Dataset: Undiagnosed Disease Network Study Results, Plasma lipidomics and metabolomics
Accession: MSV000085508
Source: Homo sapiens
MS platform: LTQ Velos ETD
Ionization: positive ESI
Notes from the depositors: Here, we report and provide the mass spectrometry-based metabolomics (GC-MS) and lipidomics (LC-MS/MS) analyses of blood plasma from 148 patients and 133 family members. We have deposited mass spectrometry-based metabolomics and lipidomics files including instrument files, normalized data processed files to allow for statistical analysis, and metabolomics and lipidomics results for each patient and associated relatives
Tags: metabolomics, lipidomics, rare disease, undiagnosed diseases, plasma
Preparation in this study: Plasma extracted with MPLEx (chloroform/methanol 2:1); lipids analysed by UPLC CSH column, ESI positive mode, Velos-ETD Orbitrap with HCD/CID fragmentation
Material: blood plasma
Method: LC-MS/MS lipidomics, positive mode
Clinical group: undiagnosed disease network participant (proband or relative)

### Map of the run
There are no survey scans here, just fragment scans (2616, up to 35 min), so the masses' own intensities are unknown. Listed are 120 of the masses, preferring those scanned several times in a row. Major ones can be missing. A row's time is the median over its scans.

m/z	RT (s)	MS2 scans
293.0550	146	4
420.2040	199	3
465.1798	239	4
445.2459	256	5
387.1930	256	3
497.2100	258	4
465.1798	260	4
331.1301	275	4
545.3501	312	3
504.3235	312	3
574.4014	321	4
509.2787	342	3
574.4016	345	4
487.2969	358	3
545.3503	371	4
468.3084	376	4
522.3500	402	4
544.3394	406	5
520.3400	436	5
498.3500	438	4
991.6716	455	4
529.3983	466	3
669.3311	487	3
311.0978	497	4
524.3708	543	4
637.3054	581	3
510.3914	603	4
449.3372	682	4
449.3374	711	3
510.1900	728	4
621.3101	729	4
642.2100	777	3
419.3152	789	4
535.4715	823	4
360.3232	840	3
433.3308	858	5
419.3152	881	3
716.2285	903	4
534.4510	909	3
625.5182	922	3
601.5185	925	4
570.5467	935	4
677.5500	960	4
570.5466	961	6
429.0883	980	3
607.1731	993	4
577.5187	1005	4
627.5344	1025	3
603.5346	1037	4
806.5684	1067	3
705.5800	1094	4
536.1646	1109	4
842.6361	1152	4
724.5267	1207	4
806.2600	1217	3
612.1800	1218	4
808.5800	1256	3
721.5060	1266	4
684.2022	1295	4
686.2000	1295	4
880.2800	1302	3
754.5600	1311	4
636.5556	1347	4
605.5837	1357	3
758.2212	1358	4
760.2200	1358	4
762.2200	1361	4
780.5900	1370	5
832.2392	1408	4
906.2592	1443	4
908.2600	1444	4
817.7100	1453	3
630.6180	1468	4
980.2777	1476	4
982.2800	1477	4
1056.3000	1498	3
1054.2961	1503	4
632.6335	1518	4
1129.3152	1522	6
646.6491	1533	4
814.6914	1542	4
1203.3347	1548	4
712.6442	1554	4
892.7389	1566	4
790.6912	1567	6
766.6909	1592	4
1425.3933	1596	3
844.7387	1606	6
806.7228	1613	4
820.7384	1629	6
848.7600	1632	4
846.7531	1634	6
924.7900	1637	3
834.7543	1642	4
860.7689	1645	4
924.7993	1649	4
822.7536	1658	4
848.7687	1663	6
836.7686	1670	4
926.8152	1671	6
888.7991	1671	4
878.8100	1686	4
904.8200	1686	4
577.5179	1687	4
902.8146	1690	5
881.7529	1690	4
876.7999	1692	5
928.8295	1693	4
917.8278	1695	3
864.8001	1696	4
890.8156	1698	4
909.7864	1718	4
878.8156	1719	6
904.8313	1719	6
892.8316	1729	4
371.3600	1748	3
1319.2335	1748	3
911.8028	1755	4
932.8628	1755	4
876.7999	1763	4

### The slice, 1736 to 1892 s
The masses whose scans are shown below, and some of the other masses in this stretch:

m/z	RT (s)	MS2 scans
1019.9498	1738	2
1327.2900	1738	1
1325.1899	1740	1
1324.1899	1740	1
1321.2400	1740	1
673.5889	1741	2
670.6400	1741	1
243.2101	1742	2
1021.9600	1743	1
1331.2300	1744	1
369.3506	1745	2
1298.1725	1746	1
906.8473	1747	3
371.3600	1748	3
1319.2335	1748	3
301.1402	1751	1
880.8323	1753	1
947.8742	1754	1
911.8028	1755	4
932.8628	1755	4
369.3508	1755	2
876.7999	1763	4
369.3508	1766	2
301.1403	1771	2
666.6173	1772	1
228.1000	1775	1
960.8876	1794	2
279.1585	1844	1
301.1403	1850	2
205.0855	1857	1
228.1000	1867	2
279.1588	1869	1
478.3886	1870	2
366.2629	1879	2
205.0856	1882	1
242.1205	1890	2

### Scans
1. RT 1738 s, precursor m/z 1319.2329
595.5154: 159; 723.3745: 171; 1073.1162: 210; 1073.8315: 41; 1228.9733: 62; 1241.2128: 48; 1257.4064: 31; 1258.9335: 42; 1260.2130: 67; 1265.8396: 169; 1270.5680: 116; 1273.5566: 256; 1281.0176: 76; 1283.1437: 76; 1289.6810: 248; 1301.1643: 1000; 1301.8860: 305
The ion is C90H160NO4+. Another ion of the same compound would help confirm this. Some main peaks are unassigned, so the spectrum may be mixed.

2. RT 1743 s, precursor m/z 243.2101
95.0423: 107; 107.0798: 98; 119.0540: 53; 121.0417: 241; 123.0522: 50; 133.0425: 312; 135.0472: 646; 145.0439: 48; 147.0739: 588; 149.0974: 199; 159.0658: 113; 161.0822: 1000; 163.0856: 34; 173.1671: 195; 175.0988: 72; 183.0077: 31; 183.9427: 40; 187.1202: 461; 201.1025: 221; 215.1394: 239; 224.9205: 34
The ion is C18H27+. A better scan would help confirm this. Some main peaks are unassigned, so the spectrum may be mixed.

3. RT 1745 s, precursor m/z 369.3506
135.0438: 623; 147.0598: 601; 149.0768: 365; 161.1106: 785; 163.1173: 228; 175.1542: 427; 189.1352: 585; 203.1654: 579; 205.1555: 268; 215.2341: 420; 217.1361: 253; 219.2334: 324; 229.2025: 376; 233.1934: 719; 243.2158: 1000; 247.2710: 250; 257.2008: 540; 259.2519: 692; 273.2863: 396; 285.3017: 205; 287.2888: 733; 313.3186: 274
Tentative composition C27H45+. A better scan would help confirm this. Some main peaks are unassigned, so the spectrum may be mixed.

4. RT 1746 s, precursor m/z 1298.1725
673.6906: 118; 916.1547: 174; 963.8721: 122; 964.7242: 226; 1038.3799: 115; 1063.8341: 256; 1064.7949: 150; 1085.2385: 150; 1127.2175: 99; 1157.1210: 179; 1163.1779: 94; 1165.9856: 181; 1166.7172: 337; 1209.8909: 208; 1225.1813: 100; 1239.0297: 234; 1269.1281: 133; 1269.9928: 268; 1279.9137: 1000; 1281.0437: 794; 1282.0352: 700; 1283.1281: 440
Tentative composition C90H153O4+. Another ion of the same compound would help confirm this.

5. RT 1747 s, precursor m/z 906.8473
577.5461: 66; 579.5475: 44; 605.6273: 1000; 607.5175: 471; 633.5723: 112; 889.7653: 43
Tentative composition C57H112NO6+. A better scan would help confirm this.

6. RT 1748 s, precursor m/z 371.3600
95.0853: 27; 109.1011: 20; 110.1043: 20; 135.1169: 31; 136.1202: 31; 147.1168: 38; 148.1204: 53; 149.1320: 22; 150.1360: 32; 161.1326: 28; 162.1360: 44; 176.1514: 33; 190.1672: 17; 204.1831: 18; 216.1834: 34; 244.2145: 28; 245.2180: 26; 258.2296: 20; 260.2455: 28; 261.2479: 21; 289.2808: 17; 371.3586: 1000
By mass alone: 161.1326 C12H17+, 149.1320 C11H17+, 147.1168 C11H15+, 135.1169 C10H15+, 95.0853 C7H11+.

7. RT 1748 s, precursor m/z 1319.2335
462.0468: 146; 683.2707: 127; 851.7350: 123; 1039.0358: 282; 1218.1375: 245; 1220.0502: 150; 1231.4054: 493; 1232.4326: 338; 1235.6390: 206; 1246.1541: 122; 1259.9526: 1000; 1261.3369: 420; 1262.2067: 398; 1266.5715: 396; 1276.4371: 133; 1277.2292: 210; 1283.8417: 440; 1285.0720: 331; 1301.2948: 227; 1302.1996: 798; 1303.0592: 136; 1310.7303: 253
The ion is C90H160NO4+. Another ion of the same compound would help confirm this. Some main peaks are unassigned, so the spectrum may be mixed.

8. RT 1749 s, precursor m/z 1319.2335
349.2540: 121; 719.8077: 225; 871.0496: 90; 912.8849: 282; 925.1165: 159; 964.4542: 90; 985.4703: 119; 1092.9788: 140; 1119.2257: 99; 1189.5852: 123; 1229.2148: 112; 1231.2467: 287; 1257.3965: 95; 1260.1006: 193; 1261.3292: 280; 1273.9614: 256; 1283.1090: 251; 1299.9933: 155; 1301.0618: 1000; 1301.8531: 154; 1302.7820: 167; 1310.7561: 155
The ion is C90H160NO4+. Another ion of the same compound would help confirm this.

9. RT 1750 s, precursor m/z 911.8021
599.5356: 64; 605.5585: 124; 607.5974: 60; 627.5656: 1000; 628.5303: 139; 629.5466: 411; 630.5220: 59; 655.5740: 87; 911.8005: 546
The ion is C57H108NaO6+. A better scan would help confirm this.

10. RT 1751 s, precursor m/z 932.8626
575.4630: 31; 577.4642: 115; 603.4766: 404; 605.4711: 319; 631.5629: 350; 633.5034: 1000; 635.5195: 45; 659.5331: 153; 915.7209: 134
Tentative composition C59H114NO6+. Some main peaks are unassigned, so the spectrum may be mixed.

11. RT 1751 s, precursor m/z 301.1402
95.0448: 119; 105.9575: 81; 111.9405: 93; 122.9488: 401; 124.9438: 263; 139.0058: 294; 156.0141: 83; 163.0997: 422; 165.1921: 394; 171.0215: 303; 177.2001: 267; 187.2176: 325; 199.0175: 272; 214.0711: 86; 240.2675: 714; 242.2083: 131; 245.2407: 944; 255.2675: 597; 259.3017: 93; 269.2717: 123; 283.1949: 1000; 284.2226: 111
Tentative composition C16H22NaO4+. A better scan would help confirm this. Some main peaks are unassigned, so the spectrum may be mixed.

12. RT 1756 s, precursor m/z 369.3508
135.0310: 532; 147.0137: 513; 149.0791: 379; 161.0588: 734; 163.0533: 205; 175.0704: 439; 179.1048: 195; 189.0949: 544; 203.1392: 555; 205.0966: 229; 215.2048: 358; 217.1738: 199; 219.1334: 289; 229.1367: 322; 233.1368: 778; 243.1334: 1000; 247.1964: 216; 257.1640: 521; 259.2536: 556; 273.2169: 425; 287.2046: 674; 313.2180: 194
Tentative composition C27H45+. A better scan would help confirm this. Some main peaks are unassigned, so the spectrum may be mixed.

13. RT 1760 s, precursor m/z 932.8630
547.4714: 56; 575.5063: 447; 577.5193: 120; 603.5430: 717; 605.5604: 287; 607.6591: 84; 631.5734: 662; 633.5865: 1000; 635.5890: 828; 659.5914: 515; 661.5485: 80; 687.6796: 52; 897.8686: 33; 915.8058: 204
The ion is C59H114NO6+. A better scan would help confirm this.

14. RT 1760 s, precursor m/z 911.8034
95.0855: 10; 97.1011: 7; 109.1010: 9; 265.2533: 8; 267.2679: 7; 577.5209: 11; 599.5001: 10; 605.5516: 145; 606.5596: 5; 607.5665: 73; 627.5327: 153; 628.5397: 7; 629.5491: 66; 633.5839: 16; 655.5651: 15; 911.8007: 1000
Peaks explained: 633.5839 C41H77O4+, 627.5327 C39H72NaO4+, 607.5665 C39H75O4+, 605.5516 C39H73O4+. Ion C57H108NaO6+, likely [M+Na]+ of C57H108O6; structure open. Estimated probability 0.87. Class: Glycerolipids.

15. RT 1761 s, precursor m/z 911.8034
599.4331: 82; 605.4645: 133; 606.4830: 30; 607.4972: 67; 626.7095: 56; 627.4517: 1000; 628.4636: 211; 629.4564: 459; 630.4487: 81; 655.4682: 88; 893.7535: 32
Tentative composition C57H108NaO6+. Another ion of the same compound would help confirm this. Some main peaks are unassigned, so the spectrum may be mixed.

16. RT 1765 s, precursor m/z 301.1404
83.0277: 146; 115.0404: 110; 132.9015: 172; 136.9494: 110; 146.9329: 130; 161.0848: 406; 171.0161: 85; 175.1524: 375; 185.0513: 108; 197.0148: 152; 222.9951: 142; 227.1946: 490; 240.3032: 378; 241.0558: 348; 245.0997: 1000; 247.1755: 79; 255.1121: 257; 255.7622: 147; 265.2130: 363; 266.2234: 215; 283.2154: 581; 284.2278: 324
Tentative composition C16H22NaO4+. A better scan would help confirm this. Some main peaks are unassigned, so the spectrum may be mixed.

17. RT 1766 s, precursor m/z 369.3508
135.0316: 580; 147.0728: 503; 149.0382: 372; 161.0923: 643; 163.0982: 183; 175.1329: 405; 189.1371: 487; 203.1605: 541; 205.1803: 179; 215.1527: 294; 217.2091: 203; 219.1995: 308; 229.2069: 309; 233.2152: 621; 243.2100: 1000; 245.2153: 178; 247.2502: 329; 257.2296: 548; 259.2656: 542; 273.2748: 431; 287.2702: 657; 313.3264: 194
Tentative composition C27H45+. Some main peaks are unassigned, so the spectrum may be mixed.

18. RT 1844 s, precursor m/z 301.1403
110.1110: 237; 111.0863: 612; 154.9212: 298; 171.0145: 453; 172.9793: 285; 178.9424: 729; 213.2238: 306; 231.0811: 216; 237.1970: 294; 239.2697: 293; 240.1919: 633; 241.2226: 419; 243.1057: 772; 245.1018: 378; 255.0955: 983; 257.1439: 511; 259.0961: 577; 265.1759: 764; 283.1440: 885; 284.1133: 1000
Tentative composition C16H22NaO4+. A better scan would help confirm this.

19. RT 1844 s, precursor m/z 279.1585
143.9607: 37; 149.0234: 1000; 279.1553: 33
Ion C16H23O4+, likely [M+H]+ of C16H22O4; structure open. Estimated probability 0.84. Class: Benzene and substituted derivatives.
Candidates for C16H22O4 [M+H]+, with the chance of each: Diisobutyl phthalate, CC(C)COC(=O)c1ccccc1C(=O)OCC(C)C (29%); Dibutyl phthalate, CCCCOC(=O)c1ccccc1C(=O)OCCCC (7%); Octyl hydrogen phthalate, CCCCCCCCOC(=O)c1ccccc1C(=O)O (7%); 2-Methyl butyl propyl phthalate, CCCOC(=O)c1ccccc1C(=O)OCC(C)CC (3%); not listed (54%)

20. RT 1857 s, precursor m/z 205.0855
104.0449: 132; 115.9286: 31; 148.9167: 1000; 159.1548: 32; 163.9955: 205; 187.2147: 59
Tentative composition C12H13O3+. A better scan would help confirm this. Some main peaks are unassigned, so the spectrum may be mixed.

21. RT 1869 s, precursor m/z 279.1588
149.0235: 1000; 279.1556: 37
Ion C16H23O4+, likely [M+H]+ of C16H22O4; structure open. Estimated probability 0.77. Class: Benzene and substituted derivatives.
Candidates for C16H22O4 [M+H]+, with the chance of each: Dibutyl phthalate, CCCCOC(=O)c1ccccc1C(=O)OCCCC (27%); Diisobutyl phthalate, CC(C)COC(=O)c1ccccc1C(=O)OCC(C)C (7%); Octyl hydrogen phthalate, CCCCCCCCOC(=O)c1ccccc1C(=O)O (6%); not listed (60%)

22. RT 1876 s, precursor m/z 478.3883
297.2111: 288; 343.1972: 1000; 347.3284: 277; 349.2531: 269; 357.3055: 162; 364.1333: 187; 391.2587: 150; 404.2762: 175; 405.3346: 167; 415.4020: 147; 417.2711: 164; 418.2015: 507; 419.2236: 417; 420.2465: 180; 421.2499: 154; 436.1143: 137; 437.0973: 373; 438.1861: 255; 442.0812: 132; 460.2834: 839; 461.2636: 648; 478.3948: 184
Tentative composition C29H52NO4+. A better scan would help confirm this. Some main peaks are unassigned, so the spectrum may be mixed.

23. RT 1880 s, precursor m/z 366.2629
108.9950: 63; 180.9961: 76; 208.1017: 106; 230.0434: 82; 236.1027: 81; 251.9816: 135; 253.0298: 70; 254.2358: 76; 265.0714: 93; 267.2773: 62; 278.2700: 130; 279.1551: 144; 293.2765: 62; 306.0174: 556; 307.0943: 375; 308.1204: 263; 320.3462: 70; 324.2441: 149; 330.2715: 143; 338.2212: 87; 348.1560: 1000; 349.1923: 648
Tentative composition C21H36NO4+. Some main peaks are unassigned, so the spectrum may be mixed.

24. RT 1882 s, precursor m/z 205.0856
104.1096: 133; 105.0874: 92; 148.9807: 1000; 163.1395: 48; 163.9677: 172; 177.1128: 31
Tentative composition C12H13O3+. A better scan would help confirm this. Some main peaks are unassigned, so the spectrum may be mixed.

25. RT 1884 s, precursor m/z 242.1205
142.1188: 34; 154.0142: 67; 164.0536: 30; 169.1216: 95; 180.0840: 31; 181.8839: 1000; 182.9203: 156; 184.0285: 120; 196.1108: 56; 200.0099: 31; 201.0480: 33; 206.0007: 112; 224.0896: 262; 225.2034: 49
Tentative composition C12H20NO2S+. A better scan would help confirm this. Some main peaks are unassigned, so the spectrum may be mixed.

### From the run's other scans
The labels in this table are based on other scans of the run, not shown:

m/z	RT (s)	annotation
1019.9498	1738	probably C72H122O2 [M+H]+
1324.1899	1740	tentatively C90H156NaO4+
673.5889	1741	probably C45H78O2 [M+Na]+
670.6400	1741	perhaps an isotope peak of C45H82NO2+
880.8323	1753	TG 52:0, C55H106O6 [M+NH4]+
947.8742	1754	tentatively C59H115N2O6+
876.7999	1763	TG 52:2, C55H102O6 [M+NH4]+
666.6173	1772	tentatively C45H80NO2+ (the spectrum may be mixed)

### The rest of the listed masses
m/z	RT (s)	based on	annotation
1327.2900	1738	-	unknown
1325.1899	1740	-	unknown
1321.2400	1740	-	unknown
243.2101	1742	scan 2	probably C18H27+ (the spectrum may be mixed)
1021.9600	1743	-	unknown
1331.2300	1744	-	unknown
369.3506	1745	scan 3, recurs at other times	tentatively C27H45+ (the spectrum may be mixed) (perhaps background, or a peak's tail)
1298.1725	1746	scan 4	tentatively C90H153O4+
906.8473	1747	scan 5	tentatively C57H112NO6+
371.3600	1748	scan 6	unknown
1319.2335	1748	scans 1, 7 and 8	probably C90H160NO4+ (the spectrum may be mixed)
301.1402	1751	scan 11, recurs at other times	tentatively C16H22NaO4+ (the spectrum may be mixed) (perhaps background, or a peak's tail)
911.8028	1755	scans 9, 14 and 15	probably C57H108O6 [M+Na]+
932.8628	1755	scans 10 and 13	tentatively C59H114NO6+ (the spectrum may be mixed)
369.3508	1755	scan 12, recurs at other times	tentatively C27H45+ (the spectrum may be mixed) (perhaps background, or a peak's tail)
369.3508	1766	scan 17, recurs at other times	tentatively C27H45+ (the spectrum may be mixed) (perhaps background, or a peak's tail)
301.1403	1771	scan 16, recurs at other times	tentatively C16H22NaO4+ (the spectrum may be mixed) (perhaps background, or a peak's tail)
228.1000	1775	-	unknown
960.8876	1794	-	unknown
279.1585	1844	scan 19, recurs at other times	probably C16H22O4 [M+H]+ (perhaps background, or a peak's tail)
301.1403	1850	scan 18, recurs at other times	tentatively C16H22NaO4+ (perhaps background, or a peak's tail)
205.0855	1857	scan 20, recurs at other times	tentatively C12H13O3+ (the spectrum may be mixed) (perhaps background, or a peak's tail)
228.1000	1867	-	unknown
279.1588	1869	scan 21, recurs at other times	probably C16H22O4 [M+H]+ (perhaps background, or a peak's tail)
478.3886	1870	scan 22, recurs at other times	tentatively C29H52NO4+ (the spectrum may be mixed) (perhaps background, or a peak's tail)
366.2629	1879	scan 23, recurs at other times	tentatively C21H36NO4+ (the spectrum may be mixed) (perhaps background, or a peak's tail)
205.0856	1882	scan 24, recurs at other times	tentatively C12H13O3+ (the spectrum may be mixed) (perhaps background, or a peak's tail)
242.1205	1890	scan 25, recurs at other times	tentatively C12H20NO2S+ (the spectrum may be mixed) (perhaps background, or a peak's tail)